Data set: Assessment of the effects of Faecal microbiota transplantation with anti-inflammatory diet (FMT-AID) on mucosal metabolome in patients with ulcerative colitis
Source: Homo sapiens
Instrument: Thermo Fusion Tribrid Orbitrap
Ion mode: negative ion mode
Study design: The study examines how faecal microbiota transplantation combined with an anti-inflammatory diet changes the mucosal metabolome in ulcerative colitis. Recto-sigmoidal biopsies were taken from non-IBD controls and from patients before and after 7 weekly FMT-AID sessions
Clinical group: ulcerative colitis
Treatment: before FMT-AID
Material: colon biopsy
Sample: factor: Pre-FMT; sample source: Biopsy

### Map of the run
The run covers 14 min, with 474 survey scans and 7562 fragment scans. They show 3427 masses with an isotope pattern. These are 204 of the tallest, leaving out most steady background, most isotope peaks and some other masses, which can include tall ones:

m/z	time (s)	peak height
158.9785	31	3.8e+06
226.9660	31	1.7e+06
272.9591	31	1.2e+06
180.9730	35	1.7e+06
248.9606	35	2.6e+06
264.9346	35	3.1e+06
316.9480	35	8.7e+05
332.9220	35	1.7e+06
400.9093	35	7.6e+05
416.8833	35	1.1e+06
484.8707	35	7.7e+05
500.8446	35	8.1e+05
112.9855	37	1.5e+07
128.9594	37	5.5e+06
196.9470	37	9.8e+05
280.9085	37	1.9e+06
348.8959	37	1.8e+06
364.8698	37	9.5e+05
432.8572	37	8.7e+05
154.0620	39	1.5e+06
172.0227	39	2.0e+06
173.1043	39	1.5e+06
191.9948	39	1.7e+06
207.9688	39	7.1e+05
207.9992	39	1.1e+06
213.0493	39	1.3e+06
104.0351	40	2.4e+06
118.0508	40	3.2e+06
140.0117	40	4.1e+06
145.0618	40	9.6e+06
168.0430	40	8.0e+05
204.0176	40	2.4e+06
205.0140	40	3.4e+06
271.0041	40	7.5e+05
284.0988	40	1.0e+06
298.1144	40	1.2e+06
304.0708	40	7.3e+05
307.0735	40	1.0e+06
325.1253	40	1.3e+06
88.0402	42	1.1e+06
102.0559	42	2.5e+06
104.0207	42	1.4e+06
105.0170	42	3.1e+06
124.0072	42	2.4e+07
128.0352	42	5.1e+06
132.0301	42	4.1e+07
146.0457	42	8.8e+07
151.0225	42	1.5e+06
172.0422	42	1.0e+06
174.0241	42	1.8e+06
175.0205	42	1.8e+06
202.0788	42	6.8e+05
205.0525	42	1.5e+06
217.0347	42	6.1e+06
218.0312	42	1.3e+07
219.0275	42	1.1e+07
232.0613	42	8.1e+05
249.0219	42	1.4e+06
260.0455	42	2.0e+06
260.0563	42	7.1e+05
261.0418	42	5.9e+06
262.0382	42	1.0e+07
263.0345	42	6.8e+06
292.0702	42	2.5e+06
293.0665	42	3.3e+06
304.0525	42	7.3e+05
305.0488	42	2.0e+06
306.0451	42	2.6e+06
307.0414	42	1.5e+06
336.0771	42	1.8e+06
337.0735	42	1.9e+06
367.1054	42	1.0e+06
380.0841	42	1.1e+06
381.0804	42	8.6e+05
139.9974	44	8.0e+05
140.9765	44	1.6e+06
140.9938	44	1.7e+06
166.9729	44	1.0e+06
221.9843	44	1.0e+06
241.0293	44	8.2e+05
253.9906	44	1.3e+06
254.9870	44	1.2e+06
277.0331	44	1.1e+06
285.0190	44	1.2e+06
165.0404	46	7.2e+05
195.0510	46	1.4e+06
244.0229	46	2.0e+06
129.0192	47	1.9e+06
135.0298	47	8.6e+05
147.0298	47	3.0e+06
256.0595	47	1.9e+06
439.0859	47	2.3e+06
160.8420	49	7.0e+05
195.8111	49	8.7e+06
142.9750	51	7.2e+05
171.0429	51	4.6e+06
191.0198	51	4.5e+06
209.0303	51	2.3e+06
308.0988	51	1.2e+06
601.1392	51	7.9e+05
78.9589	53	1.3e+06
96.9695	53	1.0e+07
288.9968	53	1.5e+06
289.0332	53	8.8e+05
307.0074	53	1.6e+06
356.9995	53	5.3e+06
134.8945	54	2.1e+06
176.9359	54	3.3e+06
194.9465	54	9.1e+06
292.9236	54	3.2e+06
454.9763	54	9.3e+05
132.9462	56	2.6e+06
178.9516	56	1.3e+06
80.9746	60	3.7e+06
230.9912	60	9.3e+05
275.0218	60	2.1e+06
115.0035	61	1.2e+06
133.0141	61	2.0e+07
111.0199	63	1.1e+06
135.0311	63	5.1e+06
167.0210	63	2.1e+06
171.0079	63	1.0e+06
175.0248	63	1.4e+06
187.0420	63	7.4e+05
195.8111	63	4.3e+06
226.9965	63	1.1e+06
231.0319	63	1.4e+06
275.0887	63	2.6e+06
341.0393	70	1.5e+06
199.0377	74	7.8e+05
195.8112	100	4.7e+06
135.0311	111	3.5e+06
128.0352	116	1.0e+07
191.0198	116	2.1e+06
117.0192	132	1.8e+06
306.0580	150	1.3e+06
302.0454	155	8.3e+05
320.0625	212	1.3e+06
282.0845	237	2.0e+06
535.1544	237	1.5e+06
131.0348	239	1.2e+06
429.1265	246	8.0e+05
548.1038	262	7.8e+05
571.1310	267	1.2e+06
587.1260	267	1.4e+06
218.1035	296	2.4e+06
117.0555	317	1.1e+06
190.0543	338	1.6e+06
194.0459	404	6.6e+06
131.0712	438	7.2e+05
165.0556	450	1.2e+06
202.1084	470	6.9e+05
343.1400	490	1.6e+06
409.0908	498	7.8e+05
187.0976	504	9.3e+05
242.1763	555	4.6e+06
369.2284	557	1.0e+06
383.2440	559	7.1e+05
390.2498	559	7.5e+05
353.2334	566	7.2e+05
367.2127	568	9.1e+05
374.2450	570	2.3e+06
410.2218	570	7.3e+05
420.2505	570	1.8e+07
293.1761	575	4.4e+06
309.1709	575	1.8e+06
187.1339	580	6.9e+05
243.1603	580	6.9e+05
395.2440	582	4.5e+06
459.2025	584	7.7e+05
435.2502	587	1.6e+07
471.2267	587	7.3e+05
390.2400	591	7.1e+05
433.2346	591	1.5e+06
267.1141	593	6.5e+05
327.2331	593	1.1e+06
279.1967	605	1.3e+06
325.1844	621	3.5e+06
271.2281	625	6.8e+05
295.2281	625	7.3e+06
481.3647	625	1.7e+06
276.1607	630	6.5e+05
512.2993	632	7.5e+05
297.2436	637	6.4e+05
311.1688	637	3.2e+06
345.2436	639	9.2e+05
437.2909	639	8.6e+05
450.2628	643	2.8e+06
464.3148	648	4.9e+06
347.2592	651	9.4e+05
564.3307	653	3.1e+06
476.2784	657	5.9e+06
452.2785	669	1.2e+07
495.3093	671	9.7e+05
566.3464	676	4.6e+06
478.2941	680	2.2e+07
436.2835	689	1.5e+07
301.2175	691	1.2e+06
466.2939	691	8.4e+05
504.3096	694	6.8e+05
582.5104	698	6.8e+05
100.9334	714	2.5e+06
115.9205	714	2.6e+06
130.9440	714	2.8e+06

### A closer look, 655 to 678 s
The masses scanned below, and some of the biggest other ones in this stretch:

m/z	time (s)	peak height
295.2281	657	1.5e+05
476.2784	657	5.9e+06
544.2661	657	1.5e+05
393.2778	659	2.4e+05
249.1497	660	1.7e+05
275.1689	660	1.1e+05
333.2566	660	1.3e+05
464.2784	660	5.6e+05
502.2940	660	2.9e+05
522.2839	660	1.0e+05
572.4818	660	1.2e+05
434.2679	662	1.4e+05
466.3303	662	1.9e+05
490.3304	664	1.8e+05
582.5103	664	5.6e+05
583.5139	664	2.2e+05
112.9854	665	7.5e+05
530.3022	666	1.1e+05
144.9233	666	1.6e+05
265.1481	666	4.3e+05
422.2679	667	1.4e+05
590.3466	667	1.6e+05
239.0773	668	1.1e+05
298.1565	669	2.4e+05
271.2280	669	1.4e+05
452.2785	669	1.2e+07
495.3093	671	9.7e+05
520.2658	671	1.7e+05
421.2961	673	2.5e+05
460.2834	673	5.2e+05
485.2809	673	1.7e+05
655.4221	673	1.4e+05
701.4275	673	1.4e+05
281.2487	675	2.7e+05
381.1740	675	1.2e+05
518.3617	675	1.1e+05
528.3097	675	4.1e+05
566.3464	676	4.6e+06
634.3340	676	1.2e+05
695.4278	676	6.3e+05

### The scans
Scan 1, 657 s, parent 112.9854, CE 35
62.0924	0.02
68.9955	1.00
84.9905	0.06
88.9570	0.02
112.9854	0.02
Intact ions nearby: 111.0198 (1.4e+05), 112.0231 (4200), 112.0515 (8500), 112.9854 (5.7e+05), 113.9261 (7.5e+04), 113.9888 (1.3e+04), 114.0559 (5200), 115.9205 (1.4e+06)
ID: Ion formula probably C2F3O2-. Estimated probability 0.54.
Possible structures for C2HF3O2 [M-H]- (probability): Trifluoroacetic acid, O=C(O)C(F)(F)F 0.49 | not listed 0.51
Peak assignments: 68.9955 = CF3- (CO2 lost) | 84.9905 = CF3O- (CO lost) | 112.9854 = C2F3O2- precursor

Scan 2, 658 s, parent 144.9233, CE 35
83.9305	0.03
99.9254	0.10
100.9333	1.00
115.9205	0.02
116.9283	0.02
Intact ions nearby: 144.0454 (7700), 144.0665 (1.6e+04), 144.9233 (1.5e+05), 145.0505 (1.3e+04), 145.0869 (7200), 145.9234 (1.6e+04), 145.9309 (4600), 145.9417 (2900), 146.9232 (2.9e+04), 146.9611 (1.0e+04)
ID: Reads as inorganic or metal-containing ion. Estimated probability 0.80.

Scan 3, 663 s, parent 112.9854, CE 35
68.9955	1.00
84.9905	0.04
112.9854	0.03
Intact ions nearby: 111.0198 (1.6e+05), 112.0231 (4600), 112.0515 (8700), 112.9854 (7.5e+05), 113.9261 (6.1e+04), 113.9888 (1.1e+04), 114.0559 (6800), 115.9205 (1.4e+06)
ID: Likely Trifluoroacetic acid, O=C(O)C(F)(F)F (C2HF3O2, [M-H]-). Estimated probability 0.81. Class: Carboxylic acids and derivatives.
Possible structures for C2HF3O2 [M-H]- (probability): Trifluoroacetic acid, O=C(O)C(F)(F)F 0.81 | not listed 0.19
Peak assignments: 68.9955 = CF3- (CO2 lost) | 112.9854 = C2F3O2- precursor

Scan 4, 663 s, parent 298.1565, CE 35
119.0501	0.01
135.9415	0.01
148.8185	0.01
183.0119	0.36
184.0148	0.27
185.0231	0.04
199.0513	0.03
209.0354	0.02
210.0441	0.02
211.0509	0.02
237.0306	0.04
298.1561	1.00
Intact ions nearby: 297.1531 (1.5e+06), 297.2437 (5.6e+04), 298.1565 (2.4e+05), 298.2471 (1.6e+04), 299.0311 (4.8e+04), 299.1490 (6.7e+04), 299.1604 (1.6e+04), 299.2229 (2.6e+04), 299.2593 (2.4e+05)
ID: Likely formula C16H26O3S ([M-H]-, ion C16H25O3S-). The selected precursor is its M+1 isotope peak. Estimated probability 0.93.

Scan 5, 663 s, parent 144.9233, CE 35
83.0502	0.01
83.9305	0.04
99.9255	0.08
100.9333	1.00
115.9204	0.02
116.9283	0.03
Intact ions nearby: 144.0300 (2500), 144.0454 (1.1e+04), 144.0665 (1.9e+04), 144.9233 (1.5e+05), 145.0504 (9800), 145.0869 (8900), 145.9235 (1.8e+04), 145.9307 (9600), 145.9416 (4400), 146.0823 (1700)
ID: Reads as inorganic or metal-containing ion. Estimated probability 0.80.

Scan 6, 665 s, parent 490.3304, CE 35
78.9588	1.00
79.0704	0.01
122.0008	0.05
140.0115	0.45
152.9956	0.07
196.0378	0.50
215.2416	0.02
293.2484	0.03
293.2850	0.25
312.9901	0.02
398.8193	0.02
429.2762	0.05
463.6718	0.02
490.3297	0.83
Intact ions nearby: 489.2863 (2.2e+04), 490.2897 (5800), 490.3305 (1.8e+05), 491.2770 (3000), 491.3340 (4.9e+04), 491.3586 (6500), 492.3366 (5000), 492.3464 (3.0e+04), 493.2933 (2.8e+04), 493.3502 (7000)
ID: Ion formula C25H49NO6P-; adduct and structure open. Estimated probability 0.99.
Peak assignments: 78.9588 = O3P- | 122.0008 = C2H5NO3P- | 140.0115 = C2H7NO4P- | 152.9956 = C3H6O5P- | 196.0378 = C5H11NO5P- | 293.2850 = C20H37O- (C5H12NO5P lost) | 429.2762 = C23H42O5P- (C2H7NO lost) | 490.3297 = C25H49NO6P- precursor

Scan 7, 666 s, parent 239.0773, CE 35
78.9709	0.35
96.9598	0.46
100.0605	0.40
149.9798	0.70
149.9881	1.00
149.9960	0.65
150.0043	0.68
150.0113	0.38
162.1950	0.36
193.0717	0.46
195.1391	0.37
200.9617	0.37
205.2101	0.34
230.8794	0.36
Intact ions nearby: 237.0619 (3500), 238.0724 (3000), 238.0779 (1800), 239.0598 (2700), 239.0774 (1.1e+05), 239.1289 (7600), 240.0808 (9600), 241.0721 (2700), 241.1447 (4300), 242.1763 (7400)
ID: Ion formula C8H15O8-; adduct and structure open. Much of the strong signal is not assigned to this ion.

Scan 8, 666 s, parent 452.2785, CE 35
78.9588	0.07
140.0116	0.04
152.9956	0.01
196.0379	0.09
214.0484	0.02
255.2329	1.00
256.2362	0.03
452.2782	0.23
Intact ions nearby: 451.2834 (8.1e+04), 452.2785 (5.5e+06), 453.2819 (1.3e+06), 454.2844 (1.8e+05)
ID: Level 3: LPE 16:0 | C21H44NO7P | [M-H]-. Branching and the place of the chain on the backbone are not determined.
Peak assignments: 78.9588 = O3P- | 196.0379 = C5H11NO5P- | 255.2329 = C16H31O2- (C5H12NO5P lost) | 452.2782 = C21H43NO7P- precursor

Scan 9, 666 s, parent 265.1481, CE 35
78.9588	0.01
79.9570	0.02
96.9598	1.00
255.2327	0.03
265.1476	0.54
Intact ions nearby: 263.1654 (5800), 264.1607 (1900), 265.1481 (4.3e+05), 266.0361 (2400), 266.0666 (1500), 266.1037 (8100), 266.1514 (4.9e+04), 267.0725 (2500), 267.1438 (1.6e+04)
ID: Likely formula C12H26O4S ([M-H]-, ion C12H25O4S-). Estimated probability 0.83.
Peak assignments: 96.9598 = HO4S- (C12H24 lost) | 265.1476 = C12H25O4S- precursor

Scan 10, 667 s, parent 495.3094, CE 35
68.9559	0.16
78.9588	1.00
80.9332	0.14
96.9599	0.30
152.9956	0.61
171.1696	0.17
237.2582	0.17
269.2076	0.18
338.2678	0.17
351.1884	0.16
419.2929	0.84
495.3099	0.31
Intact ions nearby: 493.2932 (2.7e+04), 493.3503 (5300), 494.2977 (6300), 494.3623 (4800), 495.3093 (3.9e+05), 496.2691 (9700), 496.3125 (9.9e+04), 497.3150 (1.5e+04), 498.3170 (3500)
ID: Ion formula probably C24H48O8P-. Estimated probability 0.55.
Possible structures for C23H47O6P [M+HCOO]- (probability): (3-icosoxy-2-oxopropyl) dihydrogen phosphate, CCCCCCCCCCCCCCCCCCCCOCC(=O)COP(=O)(O)O 0.13 | not listed 0.87
Peak assignments: 78.9588 = O3P- | 152.9956 = C3H6O5P- | 237.2582 = C17H33- | 419.2929 = C22H44O5P- (C2H4O3 lost) | 495.3099 = C24H48O8P- precursor

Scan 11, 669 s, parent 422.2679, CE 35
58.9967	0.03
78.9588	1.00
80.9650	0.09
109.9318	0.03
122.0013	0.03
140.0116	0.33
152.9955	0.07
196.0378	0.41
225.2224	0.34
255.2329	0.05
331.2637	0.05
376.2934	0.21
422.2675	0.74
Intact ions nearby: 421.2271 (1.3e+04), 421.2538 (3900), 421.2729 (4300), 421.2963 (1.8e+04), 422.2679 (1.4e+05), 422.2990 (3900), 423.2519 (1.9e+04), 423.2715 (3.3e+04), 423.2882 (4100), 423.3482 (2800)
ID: Ion formula C20H41NO6P-; adduct and structure open. Estimated probability 1.00.
Peak assignments: 78.9588 = O3P- | 140.0116 = C2H7NO4P- | 152.9955 = C3H6O5P- | 196.0378 = C5H11NO5P- | 225.2224 = C15H29O- (C5H12NO5P lost) | 255.2329 = C16H31O2- (C4H10NO4P lost) | 422.2675 = C20H41NO6P- precursor

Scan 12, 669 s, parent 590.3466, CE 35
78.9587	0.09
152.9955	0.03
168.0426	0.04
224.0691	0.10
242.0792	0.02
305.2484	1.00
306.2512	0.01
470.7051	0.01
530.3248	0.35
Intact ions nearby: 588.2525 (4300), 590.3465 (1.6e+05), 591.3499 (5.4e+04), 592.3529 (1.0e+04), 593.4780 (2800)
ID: Level 3: LPC 20:3 | C28H52NO7P | [M+HCOO]-.
Peak assignments: 78.9587 = O3P- | 168.0426 = C4H11NO4P- | 224.0691 = C7H15NO5P- | 305.2484 = C20H33O2- | 530.3248 = C27H49NO7P- (C2H4O2 lost)

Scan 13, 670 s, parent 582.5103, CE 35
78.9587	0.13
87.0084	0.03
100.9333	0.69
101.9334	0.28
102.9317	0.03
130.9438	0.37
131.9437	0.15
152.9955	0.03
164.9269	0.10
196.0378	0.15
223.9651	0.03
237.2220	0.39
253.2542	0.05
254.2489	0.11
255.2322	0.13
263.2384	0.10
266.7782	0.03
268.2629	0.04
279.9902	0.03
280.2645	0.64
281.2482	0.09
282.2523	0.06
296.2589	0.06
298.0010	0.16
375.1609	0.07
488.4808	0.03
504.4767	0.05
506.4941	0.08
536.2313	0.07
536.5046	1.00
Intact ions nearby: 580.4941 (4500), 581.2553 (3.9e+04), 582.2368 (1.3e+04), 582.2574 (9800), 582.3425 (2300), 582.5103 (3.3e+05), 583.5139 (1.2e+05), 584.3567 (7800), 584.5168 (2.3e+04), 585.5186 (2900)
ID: Ion formula C35H68NO5-; adduct and structure open. Estimated probability 1.00.
Peak assignments: 237.2220 = C16H29O- | 254.2489 = C16H32NO- | 255.2322 = C16H31O2- | 263.2384 = C18H31O- | 280.2645 = C18H34NO- | 281.2482 = C18H33O2- | 296.2589 = C18H34NO2- | 504.4767 = C33H62NO2- (C2H6O3 lost) | 506.4941 = C33H64NO2- (C2H4O3 lost) | 536.5046 = C34H66NO3- (CH2O2 lost)

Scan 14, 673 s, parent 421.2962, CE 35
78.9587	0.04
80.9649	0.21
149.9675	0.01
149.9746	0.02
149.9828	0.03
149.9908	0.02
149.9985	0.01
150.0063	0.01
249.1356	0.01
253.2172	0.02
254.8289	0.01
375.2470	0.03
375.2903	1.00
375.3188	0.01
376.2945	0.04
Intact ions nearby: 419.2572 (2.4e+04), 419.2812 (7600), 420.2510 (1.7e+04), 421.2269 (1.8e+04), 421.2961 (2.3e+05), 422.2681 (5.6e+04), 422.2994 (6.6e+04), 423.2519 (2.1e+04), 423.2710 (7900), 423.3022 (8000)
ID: Ion formula C25H41O5-; adduct and structure open. Estimated probability 0.96.
Peak assignments: 375.2903 = C24H39O3- (CH2O2 lost)

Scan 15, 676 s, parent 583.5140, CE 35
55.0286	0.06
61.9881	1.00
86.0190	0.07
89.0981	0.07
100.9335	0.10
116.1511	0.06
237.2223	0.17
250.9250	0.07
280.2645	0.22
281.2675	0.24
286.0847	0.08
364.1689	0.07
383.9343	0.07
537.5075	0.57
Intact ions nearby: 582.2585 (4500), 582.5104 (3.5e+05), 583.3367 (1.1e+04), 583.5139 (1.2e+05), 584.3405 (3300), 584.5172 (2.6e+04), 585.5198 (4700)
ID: Ion formula C35H68NO5-; adduct and structure open. Estimated probability 0.92. Class: Sphingolipids. The selected precursor is its M+1 isotope peak.

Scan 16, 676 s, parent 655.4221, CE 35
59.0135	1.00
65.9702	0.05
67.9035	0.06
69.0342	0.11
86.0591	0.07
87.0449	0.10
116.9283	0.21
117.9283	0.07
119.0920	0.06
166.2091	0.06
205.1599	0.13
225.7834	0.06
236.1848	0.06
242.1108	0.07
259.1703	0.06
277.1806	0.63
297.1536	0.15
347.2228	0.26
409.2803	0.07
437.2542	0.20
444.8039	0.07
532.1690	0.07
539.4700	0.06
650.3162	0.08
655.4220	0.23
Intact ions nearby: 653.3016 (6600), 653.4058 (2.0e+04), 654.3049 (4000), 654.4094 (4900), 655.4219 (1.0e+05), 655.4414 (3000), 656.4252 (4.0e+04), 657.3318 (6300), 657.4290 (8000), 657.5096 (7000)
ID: [M-H]- of C39H60O8; best candidate, uncertain: CC(C)(C)c1cc(CCC(=O)OCC(CO)(CO)COC(=O)CCc2cc(C(C)(C)C)c(O)c(C(C)(C)C)c2)cc(C(C)(C)C)c1O. This ion alone may not settle the call. Estimated probability 0.57.
Peak assignments: 59.0135 = C2H3O2- | 69.0342 = C4H5O- | 87.0449 = C4H7O2- | 205.1599 = C14H21O- | 259.1703 = C17H23O2- | 277.1806 = C17H25O3- | 347.2228 = C21H31O4- | 409.2803 = C20H41O8- | 437.2542 = C24H37O7- | 655.4220 = C39H59O8- precursor

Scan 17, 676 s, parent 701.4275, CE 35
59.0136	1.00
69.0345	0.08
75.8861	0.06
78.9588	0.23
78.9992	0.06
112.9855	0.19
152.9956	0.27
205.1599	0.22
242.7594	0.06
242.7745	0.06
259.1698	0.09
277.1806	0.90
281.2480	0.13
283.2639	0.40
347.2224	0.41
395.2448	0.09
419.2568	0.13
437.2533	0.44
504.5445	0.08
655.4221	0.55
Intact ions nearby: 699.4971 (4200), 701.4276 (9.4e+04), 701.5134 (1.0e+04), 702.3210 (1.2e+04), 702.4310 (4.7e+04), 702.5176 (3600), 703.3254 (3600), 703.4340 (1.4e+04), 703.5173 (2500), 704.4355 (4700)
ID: Elutes with scan 16, and the two masses fit one molecule, C39H60O8, as [M-H]- there and [M+HCOO]- here. So this ion is probably C40H61O10-.
Peak assignments: 59.0136 = C2H3O2- | 69.0345 = C4H5O- | 205.1599 = C14H21O- | 259.1698 = C17H23O2- | 277.1806 = C17H25O3- | 281.2480 = C18H33O2- | 283.2639 = C18H35O2- | 347.2224 = C21H31O4- | 437.2533 = C24H37O7-

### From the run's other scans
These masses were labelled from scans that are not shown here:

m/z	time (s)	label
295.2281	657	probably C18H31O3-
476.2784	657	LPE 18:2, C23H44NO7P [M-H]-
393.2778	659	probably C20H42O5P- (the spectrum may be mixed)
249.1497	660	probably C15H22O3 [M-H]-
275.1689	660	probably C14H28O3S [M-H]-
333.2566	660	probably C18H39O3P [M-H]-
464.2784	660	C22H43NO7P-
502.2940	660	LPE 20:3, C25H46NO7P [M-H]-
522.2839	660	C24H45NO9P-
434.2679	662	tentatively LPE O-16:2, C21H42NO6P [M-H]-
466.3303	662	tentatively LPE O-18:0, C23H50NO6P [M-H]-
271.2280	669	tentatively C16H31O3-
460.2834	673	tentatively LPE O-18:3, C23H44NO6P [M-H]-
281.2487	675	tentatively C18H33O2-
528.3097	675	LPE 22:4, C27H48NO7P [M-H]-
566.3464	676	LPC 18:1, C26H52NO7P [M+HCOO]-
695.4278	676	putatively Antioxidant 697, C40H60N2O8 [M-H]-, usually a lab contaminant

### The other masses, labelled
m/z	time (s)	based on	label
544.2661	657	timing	probably [M-H+HCOONa]- of the molecule that gives 476.2784 (LPE 18:2)
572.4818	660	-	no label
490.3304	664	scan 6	C25H49NO6P-
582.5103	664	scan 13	C35H68NO5-
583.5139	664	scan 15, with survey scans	probably an isotope peak of 582.5103
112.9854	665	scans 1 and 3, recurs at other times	likely Trifluoroacetic acid, C2HF3O2 [M-H]-, usually a lab contaminant (perhaps background, or a peak's tail)
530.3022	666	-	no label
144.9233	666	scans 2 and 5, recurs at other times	probably an inorganic or metal-containing ion (perhaps background, or a peak's tail)
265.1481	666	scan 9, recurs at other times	probably C12H26O4S [M-H]- (perhaps background, or a peak's tail)
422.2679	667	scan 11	C20H41NO6P-
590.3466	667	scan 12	LPC 20:3, C28H52NO7P [M+HCOO]-
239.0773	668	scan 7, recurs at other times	probably C8H15O8- (the spectrum may be mixed) (perhaps background, or a peak's tail)
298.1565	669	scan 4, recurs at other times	perhaps an isotope peak of C16H25O3S- (perhaps background, or a peak's tail)
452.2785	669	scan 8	LPE 16:0, C21H44NO7P [M-H]-
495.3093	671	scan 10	tentatively C24H48O8P-
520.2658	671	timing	probably [M-H+HCOONa]- of the molecule that gives 452.2785 (LPE 16:0)
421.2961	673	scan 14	C25H41O5-
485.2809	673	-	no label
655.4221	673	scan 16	tentatively CC(C)(C)c1cc(CCC(=O)OCC(CO)(CO)COC(=O)CCc2cc(C(C)(C)C)c(O)c(C(C)(C)C)c2)cc(C(C)(C)C)c1O, C39H60O8 [M-H]-, usually a lab contaminant
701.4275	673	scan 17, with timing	probably [M+HCOO]- of the molecule that gives 655.4221 (C39H60O8), usually a lab contaminant
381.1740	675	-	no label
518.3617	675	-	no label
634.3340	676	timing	probably [M+HCOO+HCOONa]- of the molecule that gives 566.3464 (LPC 18:1)

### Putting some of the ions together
- At 657 s, 2 masses probably come from one molecule, LPE 18:2 (C23H44NO7P): 476.2784 [M-H]- and 544.2661 [M-H+HCOONa]-.
- At 669 s, 2 masses probably come from one molecule, LPE 16:0 (C21H44NO7P): 452.2785 [M-H]- and 520.2658 [M-H+HCOONa]-.
- At 673 s, 2 masses probably come from one molecule, tentatively CC(C)(C)c1cc(CCC(=O)OCC(CO)(CO)COC(=O)CCc2cc(C(C)(C)C)c(O)c(C(C)(C)C)c2)cc(C(C)(C)C)c1O (C39H60O8), usually a lab contaminant: 655.4221 [M-H]- and 701.4275 [M+HCOO]-.
- At 676 s, 2 masses probably come from one molecule, LPC 18:1 (C26H52NO7P): 566.3464 [M+HCOO]- and 634.3340 [M+HCOO+HCOONa]-.